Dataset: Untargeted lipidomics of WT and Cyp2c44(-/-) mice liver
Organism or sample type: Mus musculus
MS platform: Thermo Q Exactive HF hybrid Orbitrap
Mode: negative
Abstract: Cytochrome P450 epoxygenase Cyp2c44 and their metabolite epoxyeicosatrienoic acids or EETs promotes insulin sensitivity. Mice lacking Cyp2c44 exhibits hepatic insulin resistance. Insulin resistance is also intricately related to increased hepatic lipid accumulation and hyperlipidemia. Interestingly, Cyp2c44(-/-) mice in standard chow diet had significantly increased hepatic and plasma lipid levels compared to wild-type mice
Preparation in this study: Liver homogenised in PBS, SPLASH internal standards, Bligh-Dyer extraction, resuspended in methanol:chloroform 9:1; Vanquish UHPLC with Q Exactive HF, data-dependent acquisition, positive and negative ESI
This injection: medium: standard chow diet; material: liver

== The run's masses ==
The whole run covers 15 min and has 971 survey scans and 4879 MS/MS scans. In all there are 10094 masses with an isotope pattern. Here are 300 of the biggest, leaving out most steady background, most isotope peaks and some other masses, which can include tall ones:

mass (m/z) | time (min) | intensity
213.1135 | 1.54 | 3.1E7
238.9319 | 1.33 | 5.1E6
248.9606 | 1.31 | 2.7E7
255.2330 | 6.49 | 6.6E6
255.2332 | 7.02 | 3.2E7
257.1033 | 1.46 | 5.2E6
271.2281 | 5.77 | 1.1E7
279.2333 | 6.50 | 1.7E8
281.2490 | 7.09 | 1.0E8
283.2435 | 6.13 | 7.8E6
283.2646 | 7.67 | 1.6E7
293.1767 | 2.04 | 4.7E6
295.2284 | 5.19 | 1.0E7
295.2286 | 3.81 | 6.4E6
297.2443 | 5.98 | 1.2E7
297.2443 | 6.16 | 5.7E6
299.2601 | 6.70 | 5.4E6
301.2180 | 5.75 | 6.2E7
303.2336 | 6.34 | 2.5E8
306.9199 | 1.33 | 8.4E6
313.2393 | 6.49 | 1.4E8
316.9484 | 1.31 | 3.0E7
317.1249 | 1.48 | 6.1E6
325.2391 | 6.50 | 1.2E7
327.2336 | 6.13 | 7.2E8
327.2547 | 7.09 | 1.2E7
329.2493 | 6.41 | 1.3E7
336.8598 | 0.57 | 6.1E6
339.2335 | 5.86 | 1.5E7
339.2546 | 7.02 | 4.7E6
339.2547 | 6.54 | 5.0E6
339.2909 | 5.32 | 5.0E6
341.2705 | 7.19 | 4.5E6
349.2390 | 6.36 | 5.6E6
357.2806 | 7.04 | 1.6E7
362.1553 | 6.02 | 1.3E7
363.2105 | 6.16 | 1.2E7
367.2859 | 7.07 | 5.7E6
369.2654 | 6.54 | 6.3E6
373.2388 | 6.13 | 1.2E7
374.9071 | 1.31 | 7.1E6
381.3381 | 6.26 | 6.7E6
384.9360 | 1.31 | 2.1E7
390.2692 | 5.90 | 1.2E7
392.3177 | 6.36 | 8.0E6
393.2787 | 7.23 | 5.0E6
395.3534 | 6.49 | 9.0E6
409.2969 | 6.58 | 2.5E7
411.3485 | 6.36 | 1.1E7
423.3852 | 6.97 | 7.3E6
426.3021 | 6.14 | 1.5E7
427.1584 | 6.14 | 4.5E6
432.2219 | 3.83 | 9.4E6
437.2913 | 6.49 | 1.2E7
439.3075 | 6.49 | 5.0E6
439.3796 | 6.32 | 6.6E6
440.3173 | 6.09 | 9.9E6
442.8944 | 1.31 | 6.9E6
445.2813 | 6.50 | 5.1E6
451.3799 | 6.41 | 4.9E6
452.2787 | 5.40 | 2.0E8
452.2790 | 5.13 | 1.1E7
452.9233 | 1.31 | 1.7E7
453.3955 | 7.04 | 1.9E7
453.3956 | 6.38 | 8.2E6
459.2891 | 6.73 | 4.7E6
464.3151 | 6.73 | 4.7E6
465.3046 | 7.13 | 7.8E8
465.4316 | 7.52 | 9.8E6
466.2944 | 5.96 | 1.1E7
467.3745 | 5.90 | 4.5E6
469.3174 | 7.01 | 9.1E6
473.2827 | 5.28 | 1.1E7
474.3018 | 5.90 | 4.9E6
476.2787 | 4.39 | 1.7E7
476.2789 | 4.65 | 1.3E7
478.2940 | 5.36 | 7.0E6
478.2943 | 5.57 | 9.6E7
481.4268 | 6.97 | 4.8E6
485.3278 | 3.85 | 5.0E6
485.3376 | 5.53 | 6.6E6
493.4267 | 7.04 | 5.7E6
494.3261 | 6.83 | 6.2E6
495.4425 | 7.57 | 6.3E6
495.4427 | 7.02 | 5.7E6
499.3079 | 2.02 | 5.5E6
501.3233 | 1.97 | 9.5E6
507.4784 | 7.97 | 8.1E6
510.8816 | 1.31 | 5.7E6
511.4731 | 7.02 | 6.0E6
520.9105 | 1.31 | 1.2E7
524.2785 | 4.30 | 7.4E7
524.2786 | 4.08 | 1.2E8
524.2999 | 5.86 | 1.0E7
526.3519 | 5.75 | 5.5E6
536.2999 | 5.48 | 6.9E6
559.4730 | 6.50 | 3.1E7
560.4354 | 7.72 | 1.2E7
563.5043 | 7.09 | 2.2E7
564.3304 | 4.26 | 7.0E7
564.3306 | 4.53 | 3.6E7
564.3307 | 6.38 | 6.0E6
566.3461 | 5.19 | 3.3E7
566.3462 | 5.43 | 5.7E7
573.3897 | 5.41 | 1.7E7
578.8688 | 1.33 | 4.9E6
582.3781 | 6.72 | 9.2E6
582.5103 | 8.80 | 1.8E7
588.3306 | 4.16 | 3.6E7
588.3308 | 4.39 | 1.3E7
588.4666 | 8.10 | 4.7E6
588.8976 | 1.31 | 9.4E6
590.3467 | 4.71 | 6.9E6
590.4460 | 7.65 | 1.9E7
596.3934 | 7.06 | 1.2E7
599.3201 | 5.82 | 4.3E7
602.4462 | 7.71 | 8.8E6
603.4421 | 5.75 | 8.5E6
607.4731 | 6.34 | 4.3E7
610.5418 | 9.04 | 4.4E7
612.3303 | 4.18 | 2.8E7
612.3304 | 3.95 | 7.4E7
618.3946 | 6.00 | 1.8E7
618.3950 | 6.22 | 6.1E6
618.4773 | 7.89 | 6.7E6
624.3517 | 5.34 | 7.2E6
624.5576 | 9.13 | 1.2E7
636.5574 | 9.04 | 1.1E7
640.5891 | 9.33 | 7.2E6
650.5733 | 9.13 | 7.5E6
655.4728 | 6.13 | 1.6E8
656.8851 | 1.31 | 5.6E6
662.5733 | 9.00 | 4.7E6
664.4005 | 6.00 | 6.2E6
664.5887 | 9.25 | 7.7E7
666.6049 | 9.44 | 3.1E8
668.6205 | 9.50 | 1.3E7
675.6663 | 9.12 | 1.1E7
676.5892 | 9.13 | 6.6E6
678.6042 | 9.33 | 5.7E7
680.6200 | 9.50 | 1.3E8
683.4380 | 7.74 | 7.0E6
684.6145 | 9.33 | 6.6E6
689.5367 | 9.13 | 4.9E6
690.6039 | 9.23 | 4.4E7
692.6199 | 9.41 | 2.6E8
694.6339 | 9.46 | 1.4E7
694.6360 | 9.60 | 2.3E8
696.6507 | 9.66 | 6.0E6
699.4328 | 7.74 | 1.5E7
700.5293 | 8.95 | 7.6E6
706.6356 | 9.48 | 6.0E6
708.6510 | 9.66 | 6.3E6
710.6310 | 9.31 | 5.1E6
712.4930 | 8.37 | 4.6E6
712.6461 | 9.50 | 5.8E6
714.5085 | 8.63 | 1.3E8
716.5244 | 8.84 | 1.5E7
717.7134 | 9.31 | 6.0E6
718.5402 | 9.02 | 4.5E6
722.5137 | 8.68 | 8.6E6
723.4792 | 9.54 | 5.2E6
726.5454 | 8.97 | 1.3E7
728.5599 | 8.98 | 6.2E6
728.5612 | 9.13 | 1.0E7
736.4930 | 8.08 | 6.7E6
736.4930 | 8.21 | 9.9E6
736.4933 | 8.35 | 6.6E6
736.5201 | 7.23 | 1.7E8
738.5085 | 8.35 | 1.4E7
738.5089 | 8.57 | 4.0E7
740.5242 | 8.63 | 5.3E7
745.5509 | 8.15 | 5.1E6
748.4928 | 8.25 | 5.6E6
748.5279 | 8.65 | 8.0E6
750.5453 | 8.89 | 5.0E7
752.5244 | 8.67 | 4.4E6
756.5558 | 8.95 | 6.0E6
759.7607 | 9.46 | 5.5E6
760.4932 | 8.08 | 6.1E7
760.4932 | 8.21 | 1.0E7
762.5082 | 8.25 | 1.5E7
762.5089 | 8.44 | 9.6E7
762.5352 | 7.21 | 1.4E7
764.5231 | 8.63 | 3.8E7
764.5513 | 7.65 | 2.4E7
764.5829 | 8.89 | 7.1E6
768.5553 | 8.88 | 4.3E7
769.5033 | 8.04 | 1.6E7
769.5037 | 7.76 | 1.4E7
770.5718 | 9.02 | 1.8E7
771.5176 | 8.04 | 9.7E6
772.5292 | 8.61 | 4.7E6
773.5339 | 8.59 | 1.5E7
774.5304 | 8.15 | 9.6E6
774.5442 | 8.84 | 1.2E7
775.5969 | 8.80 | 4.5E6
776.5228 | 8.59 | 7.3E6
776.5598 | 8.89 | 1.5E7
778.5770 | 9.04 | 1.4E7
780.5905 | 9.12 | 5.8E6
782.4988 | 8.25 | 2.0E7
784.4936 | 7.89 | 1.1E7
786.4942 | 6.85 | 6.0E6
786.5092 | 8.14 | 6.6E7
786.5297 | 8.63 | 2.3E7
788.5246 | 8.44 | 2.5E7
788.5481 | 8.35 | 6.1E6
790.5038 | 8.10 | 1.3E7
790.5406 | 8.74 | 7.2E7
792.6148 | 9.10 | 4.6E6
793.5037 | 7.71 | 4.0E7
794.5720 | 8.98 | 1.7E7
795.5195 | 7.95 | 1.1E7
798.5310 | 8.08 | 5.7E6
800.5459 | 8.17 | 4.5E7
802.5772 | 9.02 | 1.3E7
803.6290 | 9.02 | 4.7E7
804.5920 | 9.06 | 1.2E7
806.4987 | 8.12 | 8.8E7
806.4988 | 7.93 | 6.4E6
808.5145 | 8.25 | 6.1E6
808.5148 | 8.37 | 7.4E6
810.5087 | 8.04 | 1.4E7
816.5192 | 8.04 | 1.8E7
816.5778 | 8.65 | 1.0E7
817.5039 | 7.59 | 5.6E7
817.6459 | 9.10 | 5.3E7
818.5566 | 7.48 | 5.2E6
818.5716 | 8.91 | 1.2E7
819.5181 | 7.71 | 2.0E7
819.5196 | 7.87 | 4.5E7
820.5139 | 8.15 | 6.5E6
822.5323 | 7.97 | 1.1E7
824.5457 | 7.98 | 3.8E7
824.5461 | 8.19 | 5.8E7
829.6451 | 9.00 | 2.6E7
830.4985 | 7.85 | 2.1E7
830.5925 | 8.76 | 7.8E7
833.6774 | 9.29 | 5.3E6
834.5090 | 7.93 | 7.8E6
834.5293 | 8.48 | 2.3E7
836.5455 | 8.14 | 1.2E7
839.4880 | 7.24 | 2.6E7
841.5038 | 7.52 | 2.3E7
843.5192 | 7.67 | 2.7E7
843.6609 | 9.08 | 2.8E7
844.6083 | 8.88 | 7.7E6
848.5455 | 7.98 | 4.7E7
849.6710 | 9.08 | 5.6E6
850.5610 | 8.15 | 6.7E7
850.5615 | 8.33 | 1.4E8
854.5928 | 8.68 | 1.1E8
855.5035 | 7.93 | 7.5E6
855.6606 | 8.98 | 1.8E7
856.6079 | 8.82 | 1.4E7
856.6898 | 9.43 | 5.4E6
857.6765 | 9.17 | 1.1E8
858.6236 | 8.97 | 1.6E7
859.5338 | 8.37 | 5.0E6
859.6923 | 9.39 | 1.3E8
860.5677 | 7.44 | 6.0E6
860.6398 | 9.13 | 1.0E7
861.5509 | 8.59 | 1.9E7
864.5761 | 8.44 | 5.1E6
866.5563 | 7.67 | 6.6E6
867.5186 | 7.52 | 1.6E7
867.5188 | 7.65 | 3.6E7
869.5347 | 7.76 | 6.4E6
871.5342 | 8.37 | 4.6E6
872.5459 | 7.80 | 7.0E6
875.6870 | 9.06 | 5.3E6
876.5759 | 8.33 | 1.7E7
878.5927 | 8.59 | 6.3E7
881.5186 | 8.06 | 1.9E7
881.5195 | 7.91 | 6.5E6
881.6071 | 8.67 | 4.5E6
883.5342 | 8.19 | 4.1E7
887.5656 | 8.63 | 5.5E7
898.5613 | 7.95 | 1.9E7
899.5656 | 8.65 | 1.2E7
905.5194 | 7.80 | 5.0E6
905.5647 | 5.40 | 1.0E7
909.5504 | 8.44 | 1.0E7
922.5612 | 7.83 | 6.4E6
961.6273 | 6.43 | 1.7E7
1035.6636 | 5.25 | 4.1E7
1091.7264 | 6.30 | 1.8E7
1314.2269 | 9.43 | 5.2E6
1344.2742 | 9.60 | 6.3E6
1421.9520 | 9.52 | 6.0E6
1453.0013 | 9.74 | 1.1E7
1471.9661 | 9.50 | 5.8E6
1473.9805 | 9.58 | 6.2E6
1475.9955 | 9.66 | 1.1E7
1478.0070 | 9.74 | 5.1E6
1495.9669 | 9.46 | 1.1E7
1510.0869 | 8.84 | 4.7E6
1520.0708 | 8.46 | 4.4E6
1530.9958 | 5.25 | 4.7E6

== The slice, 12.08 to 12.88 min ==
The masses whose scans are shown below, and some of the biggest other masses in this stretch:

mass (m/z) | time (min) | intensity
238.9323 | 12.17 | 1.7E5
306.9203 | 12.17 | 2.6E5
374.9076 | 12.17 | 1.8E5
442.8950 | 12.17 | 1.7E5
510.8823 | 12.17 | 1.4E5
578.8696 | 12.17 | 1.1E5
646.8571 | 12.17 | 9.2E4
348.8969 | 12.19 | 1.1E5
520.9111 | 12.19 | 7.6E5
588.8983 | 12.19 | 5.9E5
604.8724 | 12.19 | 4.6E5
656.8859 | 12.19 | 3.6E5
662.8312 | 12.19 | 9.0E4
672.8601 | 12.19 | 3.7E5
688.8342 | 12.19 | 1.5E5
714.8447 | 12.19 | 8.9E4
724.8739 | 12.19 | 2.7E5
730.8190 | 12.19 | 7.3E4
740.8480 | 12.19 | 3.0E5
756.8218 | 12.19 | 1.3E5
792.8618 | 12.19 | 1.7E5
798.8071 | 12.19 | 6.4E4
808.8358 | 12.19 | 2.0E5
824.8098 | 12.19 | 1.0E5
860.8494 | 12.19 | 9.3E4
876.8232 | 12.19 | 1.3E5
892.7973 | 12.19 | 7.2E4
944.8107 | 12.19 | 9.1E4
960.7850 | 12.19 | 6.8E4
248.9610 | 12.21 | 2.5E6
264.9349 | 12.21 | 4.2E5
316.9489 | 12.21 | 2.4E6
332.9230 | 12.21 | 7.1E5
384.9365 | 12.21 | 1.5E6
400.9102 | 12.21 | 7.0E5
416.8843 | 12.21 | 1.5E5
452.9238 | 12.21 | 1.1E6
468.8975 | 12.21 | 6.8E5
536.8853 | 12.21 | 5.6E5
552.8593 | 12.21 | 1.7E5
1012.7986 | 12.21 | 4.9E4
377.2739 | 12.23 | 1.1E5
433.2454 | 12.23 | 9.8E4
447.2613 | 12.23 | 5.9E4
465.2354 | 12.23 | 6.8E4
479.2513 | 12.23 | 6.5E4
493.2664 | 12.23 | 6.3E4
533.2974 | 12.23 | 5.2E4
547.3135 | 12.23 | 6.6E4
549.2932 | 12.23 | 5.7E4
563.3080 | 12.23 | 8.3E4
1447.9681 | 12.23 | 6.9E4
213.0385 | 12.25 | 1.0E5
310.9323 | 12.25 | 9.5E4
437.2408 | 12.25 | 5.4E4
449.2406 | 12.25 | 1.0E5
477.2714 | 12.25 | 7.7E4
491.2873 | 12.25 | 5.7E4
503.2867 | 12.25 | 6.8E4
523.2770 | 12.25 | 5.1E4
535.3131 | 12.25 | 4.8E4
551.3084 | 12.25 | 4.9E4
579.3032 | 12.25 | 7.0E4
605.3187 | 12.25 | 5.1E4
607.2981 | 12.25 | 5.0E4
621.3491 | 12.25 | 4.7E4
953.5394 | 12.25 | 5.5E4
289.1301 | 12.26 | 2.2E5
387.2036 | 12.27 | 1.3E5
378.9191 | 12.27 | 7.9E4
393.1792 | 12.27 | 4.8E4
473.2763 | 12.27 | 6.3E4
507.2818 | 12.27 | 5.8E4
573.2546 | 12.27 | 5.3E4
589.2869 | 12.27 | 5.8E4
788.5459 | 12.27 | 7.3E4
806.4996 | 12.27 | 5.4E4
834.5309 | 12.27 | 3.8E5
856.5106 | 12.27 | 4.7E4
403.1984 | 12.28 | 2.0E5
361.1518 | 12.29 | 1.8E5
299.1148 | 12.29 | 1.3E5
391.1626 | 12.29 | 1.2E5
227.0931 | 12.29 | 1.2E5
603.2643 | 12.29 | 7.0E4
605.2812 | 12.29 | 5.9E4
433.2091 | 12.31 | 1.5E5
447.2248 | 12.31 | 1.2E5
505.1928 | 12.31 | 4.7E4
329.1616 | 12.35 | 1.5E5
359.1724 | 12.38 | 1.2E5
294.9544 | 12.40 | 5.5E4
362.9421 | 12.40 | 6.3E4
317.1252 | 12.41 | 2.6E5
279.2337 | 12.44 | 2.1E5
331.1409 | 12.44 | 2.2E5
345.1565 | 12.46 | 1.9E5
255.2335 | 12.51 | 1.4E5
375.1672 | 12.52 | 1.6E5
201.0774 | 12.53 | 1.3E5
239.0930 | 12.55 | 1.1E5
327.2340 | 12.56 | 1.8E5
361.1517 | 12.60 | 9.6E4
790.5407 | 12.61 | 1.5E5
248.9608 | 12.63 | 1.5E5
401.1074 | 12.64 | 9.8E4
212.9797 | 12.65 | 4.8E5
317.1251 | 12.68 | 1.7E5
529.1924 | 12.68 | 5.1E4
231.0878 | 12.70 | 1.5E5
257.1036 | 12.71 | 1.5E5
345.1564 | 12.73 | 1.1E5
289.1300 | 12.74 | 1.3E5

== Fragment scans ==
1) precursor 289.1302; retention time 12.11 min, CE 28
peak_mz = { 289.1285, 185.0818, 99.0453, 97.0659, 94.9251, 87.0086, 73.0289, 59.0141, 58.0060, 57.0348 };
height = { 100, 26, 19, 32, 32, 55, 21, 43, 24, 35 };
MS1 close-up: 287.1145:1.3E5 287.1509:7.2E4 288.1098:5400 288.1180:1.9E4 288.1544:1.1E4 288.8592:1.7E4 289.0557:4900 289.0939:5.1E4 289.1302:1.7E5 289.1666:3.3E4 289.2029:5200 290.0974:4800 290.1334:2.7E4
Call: Best ion formula, uncertain: C13H21O7-.
Peak assignments:
  289.1285 C13H21O7- precursor
  185.0818 C9H13O4-
  99.0453 C5H7O2-
  97.0659 C6H9O-
  87.0086 C3H3O3-
  73.0289 C3H5O2-
  59.0141 C2H3O2-
  57.0348 C3H5O-

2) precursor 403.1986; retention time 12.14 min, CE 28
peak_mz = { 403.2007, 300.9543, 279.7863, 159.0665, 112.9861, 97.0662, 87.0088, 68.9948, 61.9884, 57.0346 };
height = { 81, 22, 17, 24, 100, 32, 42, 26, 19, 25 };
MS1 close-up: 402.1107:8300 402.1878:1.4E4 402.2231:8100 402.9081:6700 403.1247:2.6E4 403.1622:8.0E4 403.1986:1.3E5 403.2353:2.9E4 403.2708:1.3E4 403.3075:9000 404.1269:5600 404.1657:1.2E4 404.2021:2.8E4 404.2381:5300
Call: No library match. No formula scored well. Fragments with one fitting formula: 159.0665 C7H11O4-, 97.0662 C6H9O-, 87.0088 C3H3O3-, 57.0346 C3H5O-. The spectrum may be mixed.

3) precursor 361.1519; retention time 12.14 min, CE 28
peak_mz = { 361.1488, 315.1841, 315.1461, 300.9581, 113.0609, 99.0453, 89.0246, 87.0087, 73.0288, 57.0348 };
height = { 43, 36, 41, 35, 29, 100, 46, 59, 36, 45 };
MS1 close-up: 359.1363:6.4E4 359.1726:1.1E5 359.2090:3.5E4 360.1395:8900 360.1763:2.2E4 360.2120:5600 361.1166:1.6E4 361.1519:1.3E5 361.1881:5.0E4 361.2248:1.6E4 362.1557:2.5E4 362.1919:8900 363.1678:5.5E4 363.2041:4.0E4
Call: Best ion formula, uncertain: C16H25O9-. This ion alone may not settle the call.
Peak assignments:
  361.1488 C16H25O9- precursor
  315.1461 C15H23O7- (loss of CH2O2)
  113.0609 C6H9O2-
  99.0453 C5H7O2-
  89.0246 C3H5O3-
  87.0087 C3H3O3-
  73.0288 C3H5O2-
  57.0348 C3H5O-

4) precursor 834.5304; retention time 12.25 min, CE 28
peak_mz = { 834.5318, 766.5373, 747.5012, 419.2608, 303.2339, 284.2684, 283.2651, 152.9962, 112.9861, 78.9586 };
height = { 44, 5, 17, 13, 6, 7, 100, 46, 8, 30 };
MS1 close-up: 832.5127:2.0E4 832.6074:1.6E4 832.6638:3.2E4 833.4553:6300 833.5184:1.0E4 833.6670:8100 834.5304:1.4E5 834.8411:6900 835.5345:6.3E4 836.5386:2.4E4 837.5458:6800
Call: [M-H]- of PS 40:6, C46H78NO10P (rule-based lipid annotation). Only the total of carbons and double bonds is known.
Peak assignments:
  834.5318 C46H77NO10P- precursor
  419.2608 C28H35O3-
  303.2339 C20H31O2-
  283.2651 C18H35O2-
  152.9962 C3H6O5P-
  78.9586 O3P-

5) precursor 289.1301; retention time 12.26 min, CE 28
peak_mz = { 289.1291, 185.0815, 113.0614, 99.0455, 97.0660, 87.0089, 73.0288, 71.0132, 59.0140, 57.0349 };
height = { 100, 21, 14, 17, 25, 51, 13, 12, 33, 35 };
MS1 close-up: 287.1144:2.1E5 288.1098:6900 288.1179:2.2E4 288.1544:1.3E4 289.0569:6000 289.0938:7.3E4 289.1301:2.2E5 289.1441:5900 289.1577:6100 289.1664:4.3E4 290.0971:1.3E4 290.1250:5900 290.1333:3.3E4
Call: Best ion formula, uncertain: C13H21O7-.
Peak assignments:
  289.1291 C13H21O7- precursor
  185.0815 C9H13O4-
  113.0614 C6H9O2-
  99.0455 C5H7O2-
  97.0660 C6H9O-
  87.0089 C3H3O3-
  73.0288 C3H5O2-
  71.0132 C3H3O2-
  59.0140 C2H3O2-
  57.0349 C3H5O-

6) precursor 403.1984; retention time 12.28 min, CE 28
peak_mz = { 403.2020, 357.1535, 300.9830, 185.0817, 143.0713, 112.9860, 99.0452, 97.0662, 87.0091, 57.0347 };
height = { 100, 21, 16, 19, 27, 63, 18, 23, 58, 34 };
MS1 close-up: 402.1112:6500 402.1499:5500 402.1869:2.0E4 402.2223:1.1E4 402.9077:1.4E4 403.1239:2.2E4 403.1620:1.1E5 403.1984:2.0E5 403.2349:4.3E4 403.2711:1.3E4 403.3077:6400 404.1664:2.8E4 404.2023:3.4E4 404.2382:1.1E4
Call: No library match. No formula scored well. Fragments with one fitting formula: 143.0713 C7H11O3-, 99.0452 C5H7O2-, 97.0662 C6H9O-, 87.0091 C3H3O3-, 57.0347 C3H5O-. The spectrum may be mixed.

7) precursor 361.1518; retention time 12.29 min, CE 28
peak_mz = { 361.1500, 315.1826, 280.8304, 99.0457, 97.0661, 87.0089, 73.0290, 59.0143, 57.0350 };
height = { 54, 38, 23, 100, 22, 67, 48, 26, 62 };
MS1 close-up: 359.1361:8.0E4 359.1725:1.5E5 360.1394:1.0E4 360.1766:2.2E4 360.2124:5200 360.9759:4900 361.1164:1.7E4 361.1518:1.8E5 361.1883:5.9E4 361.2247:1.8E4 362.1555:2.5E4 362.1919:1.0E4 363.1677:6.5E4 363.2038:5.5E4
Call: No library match. Tentative formulas, best first: C16H25O9-, score 0.52. If C16H25O9-: fragments: 99.0457 C5H7O2-, 97.0661 C6H9O-, 87.0089 C3H3O3-, 73.0290 C3H5O2-, 59.0143 C2H3O2-, 57.0350 C3H5O-.

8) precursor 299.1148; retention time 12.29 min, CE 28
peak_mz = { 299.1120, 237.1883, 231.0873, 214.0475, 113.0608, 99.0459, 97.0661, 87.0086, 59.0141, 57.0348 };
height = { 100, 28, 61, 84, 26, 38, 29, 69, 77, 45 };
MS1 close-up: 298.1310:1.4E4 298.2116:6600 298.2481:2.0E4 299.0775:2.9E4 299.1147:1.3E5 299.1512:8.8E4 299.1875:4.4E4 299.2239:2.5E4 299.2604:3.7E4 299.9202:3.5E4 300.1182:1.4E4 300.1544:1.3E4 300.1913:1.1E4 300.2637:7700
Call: Best ion formula, uncertain: C14H19O7-. This spectrum alone may not be enough to confirm it. The spectrum may be mixed.
Peak assignments:
  299.1120 C14H19O7- precursor
  231.0873 C10H15O6- (loss of C4H4O)
  113.0608 C6H9O2-
  99.0459 C5H7O2-
  97.0661 C6H9O-
  87.0086 C3H3O3-
  59.0141 C2H3O2-
  57.0348 C3H5O-

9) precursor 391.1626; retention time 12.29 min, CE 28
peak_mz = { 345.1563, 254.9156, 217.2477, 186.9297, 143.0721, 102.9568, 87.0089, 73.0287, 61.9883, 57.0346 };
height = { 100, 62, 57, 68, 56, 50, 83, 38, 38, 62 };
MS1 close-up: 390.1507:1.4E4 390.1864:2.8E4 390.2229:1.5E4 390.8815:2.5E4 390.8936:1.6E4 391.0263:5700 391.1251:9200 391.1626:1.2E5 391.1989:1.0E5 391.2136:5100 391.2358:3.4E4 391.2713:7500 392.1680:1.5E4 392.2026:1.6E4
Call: Best ion formula, uncertain: C17H27O10-. This ion alone may not settle the call. The spectrum may be mixed.
Peak assignments:
  345.1563 C16H25O8- (loss of CH2O2)
  143.0721 C7H11O3-
  87.0089 C3H3O3-
  73.0287 C3H5O2-
  57.0346 C3H5O-

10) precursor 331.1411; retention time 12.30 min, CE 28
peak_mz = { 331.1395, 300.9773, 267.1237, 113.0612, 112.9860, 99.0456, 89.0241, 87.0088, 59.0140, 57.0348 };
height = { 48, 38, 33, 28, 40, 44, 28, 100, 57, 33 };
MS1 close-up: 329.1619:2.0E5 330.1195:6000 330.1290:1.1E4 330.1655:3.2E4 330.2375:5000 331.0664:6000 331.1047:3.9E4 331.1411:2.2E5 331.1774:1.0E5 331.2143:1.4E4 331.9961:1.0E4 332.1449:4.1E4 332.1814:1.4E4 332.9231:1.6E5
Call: The ion is C15H23O8-. This scan alone may not settle the call.
Peak assignments:
  331.1395 C15H23O8- precursor
  267.1237 C14H19O5- (loss of CH2O2 + H2O)
  113.0612 C6H9O2-
  99.0456 C5H7O2-
  89.0241 C3H5O3-
  87.0088 C3H3O3-
  59.0140 C2H3O2-
  57.0348 C3H5O-

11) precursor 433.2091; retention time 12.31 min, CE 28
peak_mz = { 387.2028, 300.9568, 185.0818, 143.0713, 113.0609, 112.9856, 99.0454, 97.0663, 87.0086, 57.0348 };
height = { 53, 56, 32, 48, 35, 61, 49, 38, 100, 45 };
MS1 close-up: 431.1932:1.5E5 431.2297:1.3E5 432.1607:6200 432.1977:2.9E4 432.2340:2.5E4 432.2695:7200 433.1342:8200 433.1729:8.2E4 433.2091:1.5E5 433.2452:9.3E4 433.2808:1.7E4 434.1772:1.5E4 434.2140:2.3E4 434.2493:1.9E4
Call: The ion is C20H33O10-.
Peak assignments:
  387.2028 C19H31O8- (loss of CH2O2)
  185.0818 C9H13O4-
  143.0713 C7H11O3-
  113.0609 C6H9O2-
  99.0454 C5H7O2-
  97.0663 C6H9O-
  87.0086 C3H3O3-
  57.0348 C3H5O-

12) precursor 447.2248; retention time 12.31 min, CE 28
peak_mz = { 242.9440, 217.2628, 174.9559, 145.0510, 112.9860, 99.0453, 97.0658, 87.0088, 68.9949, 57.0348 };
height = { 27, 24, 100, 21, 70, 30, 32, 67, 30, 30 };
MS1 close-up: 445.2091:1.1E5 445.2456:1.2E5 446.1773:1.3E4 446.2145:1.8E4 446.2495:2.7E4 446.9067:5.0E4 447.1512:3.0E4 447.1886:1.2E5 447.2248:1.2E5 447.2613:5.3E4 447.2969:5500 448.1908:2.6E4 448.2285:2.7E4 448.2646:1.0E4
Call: Best ion formula, uncertain: C21H35O10-. This ion alone may not settle the call. Much of the strong signal is not assigned to this ion. The spectrum may be mixed.

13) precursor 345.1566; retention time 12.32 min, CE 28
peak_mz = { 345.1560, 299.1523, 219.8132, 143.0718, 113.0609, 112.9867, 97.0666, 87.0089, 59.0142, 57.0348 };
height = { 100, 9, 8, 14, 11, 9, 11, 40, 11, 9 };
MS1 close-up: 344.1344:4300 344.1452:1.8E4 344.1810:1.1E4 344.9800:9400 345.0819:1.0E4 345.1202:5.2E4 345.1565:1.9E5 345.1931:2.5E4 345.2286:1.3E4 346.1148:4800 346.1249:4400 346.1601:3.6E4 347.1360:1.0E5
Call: Best ion formula, uncertain: C16H25O8-. This scan alone may not settle the call.
Peak assignments:
  345.1560 C16H25O8- precursor
  143.0718 C7H11O3-
  113.0609 C6H9O2-
  97.0666 C6H9O-
  87.0089 C3H3O3-
  59.0142 C2H3O2-
  57.0348 C3H5O-

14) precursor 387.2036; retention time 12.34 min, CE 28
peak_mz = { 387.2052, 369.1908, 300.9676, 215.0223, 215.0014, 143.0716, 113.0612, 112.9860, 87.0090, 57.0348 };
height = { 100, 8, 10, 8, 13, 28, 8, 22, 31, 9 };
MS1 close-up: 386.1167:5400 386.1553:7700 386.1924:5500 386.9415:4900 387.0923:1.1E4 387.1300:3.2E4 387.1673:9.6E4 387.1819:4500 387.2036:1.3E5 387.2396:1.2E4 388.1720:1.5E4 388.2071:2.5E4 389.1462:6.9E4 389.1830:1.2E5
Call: Best ion formula, uncertain: C19H31O8-. The spectrum may be mixed.

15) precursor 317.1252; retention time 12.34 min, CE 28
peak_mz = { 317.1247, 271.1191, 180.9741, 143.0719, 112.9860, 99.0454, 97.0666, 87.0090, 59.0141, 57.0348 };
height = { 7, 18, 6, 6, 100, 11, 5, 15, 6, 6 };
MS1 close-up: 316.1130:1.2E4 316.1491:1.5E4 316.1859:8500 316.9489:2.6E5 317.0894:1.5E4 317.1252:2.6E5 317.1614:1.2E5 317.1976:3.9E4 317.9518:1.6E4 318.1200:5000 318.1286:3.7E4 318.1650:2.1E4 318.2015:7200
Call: The ion is C14H21O8-. This ion alone may not settle the call. Much of the strong signal is not assigned to this ion. The spectrum may be mixed.

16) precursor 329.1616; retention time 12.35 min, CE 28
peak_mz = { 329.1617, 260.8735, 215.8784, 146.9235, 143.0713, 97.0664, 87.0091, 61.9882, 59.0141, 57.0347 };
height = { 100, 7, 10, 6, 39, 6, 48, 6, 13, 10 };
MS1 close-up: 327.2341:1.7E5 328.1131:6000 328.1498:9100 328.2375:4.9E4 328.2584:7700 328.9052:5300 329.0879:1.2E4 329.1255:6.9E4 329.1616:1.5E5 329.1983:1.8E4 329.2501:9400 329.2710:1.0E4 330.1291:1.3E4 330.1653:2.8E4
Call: Best ion formula, uncertain: C16H25O7-. This scan alone may not settle the call.
Peak assignments:
  329.1617 C16H25O7- precursor
  143.0713 C7H11O3-
  97.0664 C6H9O-
  87.0091 C3H3O3-
  59.0141 C2H3O2-
  57.0347 C3H5O-

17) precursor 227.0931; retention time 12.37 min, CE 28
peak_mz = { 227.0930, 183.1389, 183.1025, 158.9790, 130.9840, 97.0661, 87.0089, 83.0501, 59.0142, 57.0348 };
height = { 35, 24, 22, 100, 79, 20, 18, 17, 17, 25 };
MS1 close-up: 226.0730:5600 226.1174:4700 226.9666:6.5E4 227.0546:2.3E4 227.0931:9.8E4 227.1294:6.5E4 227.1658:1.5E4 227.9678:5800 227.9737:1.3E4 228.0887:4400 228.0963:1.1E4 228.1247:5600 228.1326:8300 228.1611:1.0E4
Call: Best ion formula, uncertain: C11H15O5-. Much of the strong signal is not assigned to this ion. The spectrum may be mixed.

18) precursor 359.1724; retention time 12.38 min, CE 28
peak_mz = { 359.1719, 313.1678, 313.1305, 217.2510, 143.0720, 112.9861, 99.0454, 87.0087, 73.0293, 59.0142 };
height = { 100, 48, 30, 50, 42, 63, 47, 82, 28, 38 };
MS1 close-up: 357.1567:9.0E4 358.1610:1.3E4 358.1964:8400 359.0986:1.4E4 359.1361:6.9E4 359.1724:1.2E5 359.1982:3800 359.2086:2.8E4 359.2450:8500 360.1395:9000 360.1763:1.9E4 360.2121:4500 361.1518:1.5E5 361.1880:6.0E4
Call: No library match. No formula scored well. Precursor loses CH2O2 to 313.1678, C2H6O to 313.1305. Fragments with one fitting formula: 143.0720 C7H11O3-, 99.0454 C5H7O2-, 87.0087 C3H3O3-, 73.0293 C3H5O2-, 59.0142 C2H3O2-. The spectrum may be mixed.

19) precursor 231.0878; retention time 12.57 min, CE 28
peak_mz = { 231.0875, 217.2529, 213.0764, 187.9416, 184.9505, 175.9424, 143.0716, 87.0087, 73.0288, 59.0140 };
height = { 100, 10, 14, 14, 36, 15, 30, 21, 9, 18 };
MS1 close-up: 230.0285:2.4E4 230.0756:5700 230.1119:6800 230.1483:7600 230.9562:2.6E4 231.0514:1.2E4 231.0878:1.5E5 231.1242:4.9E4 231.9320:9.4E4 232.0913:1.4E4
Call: The ion is C10H15O6-. This scan alone may not settle the call.
Peak assignments:
  231.0875 C10H15O6- precursor
  213.0764 C10H13O5- (loss of H2O)
  143.0716 C7H11O3- (loss of C3H4O3)
  87.0087 C3H3O3-
  73.0288 C3H5O2-
  59.0140 C2H3O2-

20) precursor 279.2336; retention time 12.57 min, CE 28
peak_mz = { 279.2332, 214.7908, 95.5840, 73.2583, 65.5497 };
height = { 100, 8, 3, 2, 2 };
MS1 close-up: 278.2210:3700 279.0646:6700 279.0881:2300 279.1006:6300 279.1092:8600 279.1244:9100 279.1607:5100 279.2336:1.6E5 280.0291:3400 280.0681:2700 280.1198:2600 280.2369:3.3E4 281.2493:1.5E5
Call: Best ion formula, uncertain: C18H31O2-. This scan alone may not settle the call.

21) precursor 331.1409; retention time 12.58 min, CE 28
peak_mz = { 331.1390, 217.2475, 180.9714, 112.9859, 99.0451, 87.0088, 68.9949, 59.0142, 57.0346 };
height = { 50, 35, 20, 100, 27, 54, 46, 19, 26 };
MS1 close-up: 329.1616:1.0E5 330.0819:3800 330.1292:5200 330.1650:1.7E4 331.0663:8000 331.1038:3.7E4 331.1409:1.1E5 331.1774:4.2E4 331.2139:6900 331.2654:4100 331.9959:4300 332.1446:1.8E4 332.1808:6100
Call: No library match. No formula scored well. Fragments with one fitting formula: 99.0451 C5H7O2-, 87.0088 C3H3O3-, 59.0142 C2H3O2-, 57.0346 C3H5O-.

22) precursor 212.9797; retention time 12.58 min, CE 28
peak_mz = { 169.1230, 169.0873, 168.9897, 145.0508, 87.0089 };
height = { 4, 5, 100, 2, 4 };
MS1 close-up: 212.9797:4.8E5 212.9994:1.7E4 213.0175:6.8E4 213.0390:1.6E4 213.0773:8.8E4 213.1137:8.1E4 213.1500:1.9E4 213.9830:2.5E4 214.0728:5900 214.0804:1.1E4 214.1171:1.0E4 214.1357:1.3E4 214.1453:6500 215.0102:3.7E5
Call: [M-H]- of C4HF7O2; best candidate, uncertain: PFBA, O=C(O)C(F)(F)C(F)(F)C(F)(F)F.
Possible structures for C4HF7O2 [M-H]- (probability):
  0.58 PFBA, O=C(O)C(F)(F)C(F)(F)C(F)(F)F
  0.42 something else
Peak assignments:
  168.9897 C3F7- (loss of CO2)

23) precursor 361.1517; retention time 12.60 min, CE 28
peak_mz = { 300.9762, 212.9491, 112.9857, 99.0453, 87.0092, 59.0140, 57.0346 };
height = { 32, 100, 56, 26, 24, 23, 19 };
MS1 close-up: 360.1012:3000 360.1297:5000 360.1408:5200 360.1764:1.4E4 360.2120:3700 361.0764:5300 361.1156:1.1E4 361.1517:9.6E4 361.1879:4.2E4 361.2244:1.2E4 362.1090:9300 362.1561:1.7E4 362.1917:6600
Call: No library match. No formula scored well. Fragments with one fitting formula: 99.0453 C5H7O2-, 87.0092 C3H3O3-, 59.0140 C2H3O2-, 57.0346 C3H5O-.

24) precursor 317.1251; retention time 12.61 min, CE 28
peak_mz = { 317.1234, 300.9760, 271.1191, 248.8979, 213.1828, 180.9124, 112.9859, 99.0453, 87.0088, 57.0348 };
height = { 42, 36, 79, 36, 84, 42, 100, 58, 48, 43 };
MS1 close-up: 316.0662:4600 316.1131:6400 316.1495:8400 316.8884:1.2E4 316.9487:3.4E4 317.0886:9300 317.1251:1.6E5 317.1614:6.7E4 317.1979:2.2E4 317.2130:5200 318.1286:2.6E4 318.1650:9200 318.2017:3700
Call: The ion is C14H21O8-. This ion alone may not settle the call.

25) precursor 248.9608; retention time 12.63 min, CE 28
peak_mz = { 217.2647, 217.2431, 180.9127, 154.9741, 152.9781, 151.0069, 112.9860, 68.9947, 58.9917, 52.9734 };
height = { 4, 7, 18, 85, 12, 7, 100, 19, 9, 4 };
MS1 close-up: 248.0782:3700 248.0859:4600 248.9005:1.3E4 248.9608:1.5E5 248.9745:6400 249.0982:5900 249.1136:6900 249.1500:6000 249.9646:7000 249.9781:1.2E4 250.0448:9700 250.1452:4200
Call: Likely inorganic or metal-containing ion.

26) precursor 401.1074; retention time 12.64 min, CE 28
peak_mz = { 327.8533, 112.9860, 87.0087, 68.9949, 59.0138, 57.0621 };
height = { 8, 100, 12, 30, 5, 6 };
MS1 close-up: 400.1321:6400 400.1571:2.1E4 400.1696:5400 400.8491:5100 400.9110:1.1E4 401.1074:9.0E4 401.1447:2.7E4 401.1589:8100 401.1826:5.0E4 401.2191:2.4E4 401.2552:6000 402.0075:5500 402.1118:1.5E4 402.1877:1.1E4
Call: Best ion formula, uncertain: C15H20F3O9-. This ion alone may not settle the call. The spectrum may be mixed.
Peak assignments:
  112.9860 C2F3O2-
  87.0087 C3H3O3-
  68.9949 CF3-
  59.0138 C2H3O2-

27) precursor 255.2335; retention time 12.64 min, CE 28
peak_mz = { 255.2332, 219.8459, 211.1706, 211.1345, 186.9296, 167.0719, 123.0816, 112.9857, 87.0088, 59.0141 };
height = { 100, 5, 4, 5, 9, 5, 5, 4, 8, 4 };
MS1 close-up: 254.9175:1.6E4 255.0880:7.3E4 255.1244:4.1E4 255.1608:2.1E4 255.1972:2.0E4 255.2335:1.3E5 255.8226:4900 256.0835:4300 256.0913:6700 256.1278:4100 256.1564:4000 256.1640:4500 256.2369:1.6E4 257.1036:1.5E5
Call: Best ion formula, uncertain: C16H31O2-. May be an in-source fragment. The spectrum may be mixed.

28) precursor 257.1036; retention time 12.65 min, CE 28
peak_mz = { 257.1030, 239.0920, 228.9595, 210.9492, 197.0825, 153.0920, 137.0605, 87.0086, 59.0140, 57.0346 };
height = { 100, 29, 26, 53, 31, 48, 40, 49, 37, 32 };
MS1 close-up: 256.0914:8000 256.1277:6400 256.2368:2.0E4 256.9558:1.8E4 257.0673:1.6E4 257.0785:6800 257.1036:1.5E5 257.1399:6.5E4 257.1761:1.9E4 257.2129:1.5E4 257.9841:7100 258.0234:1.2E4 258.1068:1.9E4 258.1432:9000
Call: The ion is C12H17O6-.
Peak assignments:
  257.1030 C12H17O6- precursor
  239.0920 C12H15O5- (loss of H2O)
  197.0825 C10H13O4- (loss of C2H4O2)
  153.0920 C9H13O2-
  137.0605 C8H9O2-
  87.0086 C3H3O3-
  59.0140 C2H3O2-
  57.0346 C3H5O-

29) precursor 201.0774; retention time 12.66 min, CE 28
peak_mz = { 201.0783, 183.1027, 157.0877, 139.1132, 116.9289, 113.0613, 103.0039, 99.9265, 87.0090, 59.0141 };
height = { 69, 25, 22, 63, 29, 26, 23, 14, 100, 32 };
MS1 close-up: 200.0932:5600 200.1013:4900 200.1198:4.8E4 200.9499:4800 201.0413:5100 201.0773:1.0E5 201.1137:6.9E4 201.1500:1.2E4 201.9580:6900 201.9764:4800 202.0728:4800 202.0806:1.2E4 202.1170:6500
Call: Best ion formula, uncertain: C9H13O5-. This scan alone may not settle the call. The spectrum may be mixed.
Peak assignments:
  201.0783 C9H13O5- precursor
  157.0877 C8H13O3- (loss of CO2)
  113.0613 C6H9O2- (loss of C3H4O3)
  103.0039 C3H3O4- (loss of C6H10O)
  87.0090 C3H3O3-
  59.0141 C2H3O2-

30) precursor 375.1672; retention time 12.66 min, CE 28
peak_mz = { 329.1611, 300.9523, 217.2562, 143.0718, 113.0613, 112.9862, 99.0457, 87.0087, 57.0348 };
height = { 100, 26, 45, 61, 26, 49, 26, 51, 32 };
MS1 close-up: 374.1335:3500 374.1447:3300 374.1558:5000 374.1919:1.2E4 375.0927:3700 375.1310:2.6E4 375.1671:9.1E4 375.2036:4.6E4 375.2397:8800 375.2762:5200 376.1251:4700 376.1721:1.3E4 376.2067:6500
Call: Best ion formula, uncertain: C17H27O9-. This scan alone may not settle the call. The spectrum may be mixed.
Peak assignments:
  329.1611 C16H25O7- (loss of CH2O2)
  143.0718 C7H11O3-
  113.0613 C6H9O2-
  99.0457 C5H7O2-
  87.0087 C3H3O3-
  57.0348 C3H5O-

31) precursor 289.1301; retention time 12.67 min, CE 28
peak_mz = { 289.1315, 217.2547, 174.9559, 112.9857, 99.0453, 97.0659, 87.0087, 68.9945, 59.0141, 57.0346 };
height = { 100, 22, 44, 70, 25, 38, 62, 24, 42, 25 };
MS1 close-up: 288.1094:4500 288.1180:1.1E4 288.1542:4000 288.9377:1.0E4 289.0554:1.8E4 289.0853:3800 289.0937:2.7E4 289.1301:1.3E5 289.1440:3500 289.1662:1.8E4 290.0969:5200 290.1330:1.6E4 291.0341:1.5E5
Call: Best ion formula, uncertain: C13H21O7-. This ion alone may not settle the call.
Peak assignments:
  289.1315 C13H21O7- precursor
  99.0453 C5H7O2-
  97.0659 C6H9O-
  87.0087 C3H3O3-
  59.0141 C2H3O2-
  57.0346 C3H5O-

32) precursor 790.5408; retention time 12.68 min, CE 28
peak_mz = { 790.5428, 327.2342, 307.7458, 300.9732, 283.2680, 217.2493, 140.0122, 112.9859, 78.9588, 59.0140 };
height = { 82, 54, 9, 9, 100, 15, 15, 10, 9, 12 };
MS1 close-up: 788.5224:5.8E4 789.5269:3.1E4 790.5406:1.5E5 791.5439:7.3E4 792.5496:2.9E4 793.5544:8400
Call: The ion is C45H77NO8P-. This scan alone may not settle the call.

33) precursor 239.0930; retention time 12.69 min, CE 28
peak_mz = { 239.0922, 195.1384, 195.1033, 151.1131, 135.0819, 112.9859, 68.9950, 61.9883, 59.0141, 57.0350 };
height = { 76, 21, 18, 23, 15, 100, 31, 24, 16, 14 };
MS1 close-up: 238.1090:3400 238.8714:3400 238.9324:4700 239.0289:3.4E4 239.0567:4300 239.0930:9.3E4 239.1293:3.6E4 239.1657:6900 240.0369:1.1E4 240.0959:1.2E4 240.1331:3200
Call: The ion is C12H15O5-. This ion alone may not settle the call. The spectrum may be mixed.

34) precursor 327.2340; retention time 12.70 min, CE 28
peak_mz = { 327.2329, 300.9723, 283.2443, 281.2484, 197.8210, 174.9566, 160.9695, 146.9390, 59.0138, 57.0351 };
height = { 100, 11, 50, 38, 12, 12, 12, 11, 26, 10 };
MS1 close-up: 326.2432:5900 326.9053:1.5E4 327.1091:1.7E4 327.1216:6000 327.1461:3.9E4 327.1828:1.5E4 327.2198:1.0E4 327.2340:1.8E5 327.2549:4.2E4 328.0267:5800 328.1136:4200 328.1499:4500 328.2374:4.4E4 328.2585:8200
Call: A weak lead: FA 22:6, C22H32O2, [M-H]-.
Peak assignments:
  327.2329 C22H31O2- precursor
  283.2443 C21H31- (loss of CO2)
  59.0138 C2H3O2-
  57.0351 C3H5O-

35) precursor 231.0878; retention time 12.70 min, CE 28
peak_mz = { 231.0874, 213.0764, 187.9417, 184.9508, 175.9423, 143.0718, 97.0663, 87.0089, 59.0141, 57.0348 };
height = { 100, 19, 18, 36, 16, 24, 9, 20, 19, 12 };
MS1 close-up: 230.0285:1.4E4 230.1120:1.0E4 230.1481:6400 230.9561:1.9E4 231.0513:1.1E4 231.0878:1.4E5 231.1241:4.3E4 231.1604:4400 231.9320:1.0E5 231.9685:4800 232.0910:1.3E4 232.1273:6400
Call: The ion is C10H15O6-.
Peak assignments:
  231.0874 C10H15O6- precursor
  213.0764 C10H13O5- (loss of H2O)
  143.0718 C7H11O3- (loss of C3H4O3)
  97.0663 C6H9O-
  87.0089 C3H3O3-
  59.0141 C2H3O2-
  57.0348 C3H5O-

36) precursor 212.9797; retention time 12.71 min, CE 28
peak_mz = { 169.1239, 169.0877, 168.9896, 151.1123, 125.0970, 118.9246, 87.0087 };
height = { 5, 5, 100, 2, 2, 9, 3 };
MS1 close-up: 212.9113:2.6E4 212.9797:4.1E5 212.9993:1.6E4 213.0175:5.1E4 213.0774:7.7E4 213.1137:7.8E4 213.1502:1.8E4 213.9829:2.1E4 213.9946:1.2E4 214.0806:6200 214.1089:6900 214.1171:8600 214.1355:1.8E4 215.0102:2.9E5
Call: [M-H]- of C4HF7O2; best candidate, uncertain: PFBA, O=C(O)C(F)(F)C(F)(F)C(F)(F)F. Class: Alkyl halides.
Possible structures for C4HF7O2 [M-H]- (probability):
  0.57 PFBA, O=C(O)C(F)(F)C(F)(F)C(F)(F)F
  0.43 something else
Peak assignments:
  168.9896 C3F7- (loss of CO2)

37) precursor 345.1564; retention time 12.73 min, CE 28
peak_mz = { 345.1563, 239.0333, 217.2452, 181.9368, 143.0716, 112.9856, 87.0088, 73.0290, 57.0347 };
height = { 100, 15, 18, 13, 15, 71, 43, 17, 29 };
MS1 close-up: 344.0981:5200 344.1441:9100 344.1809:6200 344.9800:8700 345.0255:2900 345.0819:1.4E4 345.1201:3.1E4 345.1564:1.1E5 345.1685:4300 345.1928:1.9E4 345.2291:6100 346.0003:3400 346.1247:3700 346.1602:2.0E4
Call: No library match. No formula scored well. Fragments with one fitting formula: 143.0716 C7H11O3-, 87.0088 C3H3O3-, 57.0347 C3H5O-.

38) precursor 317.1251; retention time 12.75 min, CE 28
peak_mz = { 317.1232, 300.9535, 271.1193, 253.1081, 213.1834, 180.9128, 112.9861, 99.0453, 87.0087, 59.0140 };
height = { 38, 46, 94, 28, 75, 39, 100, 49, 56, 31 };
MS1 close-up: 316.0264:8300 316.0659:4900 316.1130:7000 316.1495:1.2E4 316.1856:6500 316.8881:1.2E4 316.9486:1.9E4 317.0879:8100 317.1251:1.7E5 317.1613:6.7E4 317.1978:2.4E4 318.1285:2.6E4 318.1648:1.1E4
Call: Best ion formula, uncertain: C14H21O8-. This ion alone may not settle the call.
Peak assignments:
  317.1232 C14H21O8- precursor
  271.1193 C13H19O6- (loss of CH2O2)
  253.1081 C13H17O5- (loss of CH2O2 + H2O)
  99.0453 C5H7O2-
  87.0087 C3H3O3-
  59.0140 C2H3O2-

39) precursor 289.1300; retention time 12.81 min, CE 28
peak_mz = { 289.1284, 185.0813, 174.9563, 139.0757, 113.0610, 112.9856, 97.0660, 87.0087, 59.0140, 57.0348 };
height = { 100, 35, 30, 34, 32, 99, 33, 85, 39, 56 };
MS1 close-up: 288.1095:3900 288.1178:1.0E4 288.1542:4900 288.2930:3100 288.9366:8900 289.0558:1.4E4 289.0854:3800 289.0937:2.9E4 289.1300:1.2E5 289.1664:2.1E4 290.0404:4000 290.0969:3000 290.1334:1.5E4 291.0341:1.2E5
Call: Best ion formula, uncertain: C13H21O7-. This ion alone may not settle the call.
Peak assignments:
  289.1284 C13H21O7- precursor
  185.0813 C9H13O4-
  113.0610 C6H9O2-
  97.0660 C6H9O-
  87.0087 C3H3O3-
  59.0140 C2H3O2-
  57.0348 C3H5O-

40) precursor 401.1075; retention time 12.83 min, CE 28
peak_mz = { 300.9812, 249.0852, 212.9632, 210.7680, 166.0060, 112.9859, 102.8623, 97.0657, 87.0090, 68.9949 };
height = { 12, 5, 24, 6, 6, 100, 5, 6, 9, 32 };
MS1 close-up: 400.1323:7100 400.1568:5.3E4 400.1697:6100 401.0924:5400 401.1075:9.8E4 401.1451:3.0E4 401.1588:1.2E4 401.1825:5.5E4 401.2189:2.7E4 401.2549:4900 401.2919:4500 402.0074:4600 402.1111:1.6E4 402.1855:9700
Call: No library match. No formula scored well. Fragments with one fitting formula: 97.0657 C6H9O-, 87.0090 C3H3O3-. The spectrum may be mixed.

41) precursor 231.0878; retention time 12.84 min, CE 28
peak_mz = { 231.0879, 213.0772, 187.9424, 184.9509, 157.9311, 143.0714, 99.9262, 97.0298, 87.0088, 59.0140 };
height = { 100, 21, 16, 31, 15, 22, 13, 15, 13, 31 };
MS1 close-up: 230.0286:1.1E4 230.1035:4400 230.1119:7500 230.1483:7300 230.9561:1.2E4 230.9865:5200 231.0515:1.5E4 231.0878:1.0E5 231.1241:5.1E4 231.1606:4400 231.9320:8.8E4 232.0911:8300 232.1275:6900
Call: The ion is C10H15O6-.
Peak assignments:
  231.0879 C10H15O6- precursor
  213.0772 C10H13O5- (loss of H2O)
  143.0714 C7H11O3- (loss of C3H4O3)
  97.0298 C5H5O2-
  87.0088 C3H3O3-
  59.0140 C2H3O2-

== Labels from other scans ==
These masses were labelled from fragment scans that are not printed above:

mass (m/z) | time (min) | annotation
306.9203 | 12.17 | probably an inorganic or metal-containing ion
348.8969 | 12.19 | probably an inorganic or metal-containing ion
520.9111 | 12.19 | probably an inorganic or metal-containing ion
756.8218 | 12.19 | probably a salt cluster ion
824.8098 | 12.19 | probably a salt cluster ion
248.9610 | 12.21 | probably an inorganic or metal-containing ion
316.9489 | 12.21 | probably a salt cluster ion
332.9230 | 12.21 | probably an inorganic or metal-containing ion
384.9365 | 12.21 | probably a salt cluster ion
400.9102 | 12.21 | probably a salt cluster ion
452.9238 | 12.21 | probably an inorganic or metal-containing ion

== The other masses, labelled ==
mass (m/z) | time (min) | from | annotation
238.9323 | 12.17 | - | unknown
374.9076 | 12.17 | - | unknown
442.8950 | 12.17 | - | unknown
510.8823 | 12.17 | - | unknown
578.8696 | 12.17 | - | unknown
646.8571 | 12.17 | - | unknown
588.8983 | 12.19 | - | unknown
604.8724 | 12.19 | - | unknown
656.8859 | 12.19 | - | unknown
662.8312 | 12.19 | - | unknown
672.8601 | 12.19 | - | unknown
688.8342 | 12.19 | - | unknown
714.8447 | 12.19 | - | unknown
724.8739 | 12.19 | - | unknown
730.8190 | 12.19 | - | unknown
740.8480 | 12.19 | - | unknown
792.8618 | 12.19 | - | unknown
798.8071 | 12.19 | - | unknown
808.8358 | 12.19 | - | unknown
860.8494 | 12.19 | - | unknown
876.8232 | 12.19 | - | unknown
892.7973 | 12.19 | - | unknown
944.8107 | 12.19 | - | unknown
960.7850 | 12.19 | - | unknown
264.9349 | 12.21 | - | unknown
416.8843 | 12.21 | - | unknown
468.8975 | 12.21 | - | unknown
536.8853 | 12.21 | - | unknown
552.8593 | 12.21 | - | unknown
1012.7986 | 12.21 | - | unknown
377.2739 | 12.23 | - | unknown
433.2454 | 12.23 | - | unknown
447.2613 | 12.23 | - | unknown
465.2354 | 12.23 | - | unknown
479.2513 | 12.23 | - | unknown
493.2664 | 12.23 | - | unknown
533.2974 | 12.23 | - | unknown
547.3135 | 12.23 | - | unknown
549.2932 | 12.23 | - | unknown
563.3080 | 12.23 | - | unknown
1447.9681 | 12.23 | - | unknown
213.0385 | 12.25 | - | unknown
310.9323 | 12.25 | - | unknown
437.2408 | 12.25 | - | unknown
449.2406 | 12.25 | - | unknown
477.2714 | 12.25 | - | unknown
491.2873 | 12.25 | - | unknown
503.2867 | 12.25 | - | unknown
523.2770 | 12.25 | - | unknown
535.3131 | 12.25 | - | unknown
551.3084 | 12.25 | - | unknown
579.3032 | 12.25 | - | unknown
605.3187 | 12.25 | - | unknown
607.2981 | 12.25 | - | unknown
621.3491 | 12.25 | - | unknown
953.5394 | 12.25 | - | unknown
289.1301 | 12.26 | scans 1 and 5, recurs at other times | tentatively C13H21O7- (perhaps background, or a peak's tail)
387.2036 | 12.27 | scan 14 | tentatively C19H31O8- (the spectrum may be mixed)
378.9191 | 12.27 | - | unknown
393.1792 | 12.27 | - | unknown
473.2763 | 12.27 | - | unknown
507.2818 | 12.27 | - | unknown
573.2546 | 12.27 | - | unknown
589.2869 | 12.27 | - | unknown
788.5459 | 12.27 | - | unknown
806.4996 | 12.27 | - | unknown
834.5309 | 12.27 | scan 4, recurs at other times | PS 40:6, C46H78NO10P [M-H]- (perhaps background, or a peak's tail)
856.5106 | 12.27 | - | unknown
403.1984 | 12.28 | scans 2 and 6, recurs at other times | unknown (perhaps background, or a peak's tail)
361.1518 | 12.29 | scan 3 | tentatively C16H25O9-
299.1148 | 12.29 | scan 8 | tentatively C14H19O7- (the spectrum may be mixed)
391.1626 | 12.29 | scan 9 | tentatively C17H27O10- (the spectrum may be mixed)
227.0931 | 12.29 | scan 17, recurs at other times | tentatively C11H15O5- (the spectrum may be mixed) (perhaps background, or a peak's tail)
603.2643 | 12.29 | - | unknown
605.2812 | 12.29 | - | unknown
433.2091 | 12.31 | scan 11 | C20H33O10-
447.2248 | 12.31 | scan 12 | tentatively C21H35O10- (the spectrum may be mixed)
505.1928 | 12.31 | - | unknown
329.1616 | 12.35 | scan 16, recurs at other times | tentatively C16H25O7- (perhaps background, or a peak's tail)
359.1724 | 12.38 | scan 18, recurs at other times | unknown (perhaps background, or a peak's tail)
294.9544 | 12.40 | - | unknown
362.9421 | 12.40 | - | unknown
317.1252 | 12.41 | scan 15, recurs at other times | probably C14H21O8- (the spectrum may be mixed) (perhaps background, or a peak's tail)
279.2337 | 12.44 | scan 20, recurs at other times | tentatively C18H31O2- (perhaps background, or a peak's tail)
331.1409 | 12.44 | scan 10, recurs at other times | probably C15H23O8- (perhaps background, or a peak's tail)
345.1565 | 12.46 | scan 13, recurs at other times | tentatively C16H25O8- (perhaps background, or a peak's tail)
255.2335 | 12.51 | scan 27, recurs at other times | tentatively C16H31O2- (the spectrum may be mixed) (perhaps background, or a peak's tail)
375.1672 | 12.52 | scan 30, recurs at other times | tentatively C17H27O9- (the spectrum may be mixed) (perhaps background, or a peak's tail)
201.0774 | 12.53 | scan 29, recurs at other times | tentatively C9H13O5- (the spectrum may be mixed) (perhaps background, or a peak's tail)
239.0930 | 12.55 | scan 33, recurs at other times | probably C12H15O5- (the spectrum may be mixed) (perhaps background, or a peak's tail)
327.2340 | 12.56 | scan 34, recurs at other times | tentatively FA 22:6, C22H32O2 [M-H]- (perhaps background, or a peak's tail)
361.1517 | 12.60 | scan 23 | unknown
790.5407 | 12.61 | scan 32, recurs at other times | probably C45H77NO8P- (perhaps background, or a peak's tail)
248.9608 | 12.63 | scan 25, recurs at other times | probably an inorganic or metal-containing ion (perhaps background, or a peak's tail)
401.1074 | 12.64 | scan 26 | tentatively C15H20F3O9- (the spectrum may be mixed)
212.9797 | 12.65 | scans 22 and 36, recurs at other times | tentatively PFBA, C4HF7O2 [M-H]-, usually a lab contaminant (perhaps background, or a peak's tail)
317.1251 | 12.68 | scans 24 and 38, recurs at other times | probably C14H21O8- (perhaps background, or a peak's tail)
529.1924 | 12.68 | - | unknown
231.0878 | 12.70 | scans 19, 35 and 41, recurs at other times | probably C10H15O6- (perhaps background, or a peak's tail)
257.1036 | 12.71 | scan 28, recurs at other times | C12H17O6- (perhaps background, or a peak's tail)
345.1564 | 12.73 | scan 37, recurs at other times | unknown (perhaps background, or a peak's tail)
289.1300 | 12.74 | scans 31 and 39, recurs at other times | tentatively C13H21O7- (perhaps background, or a peak's tail)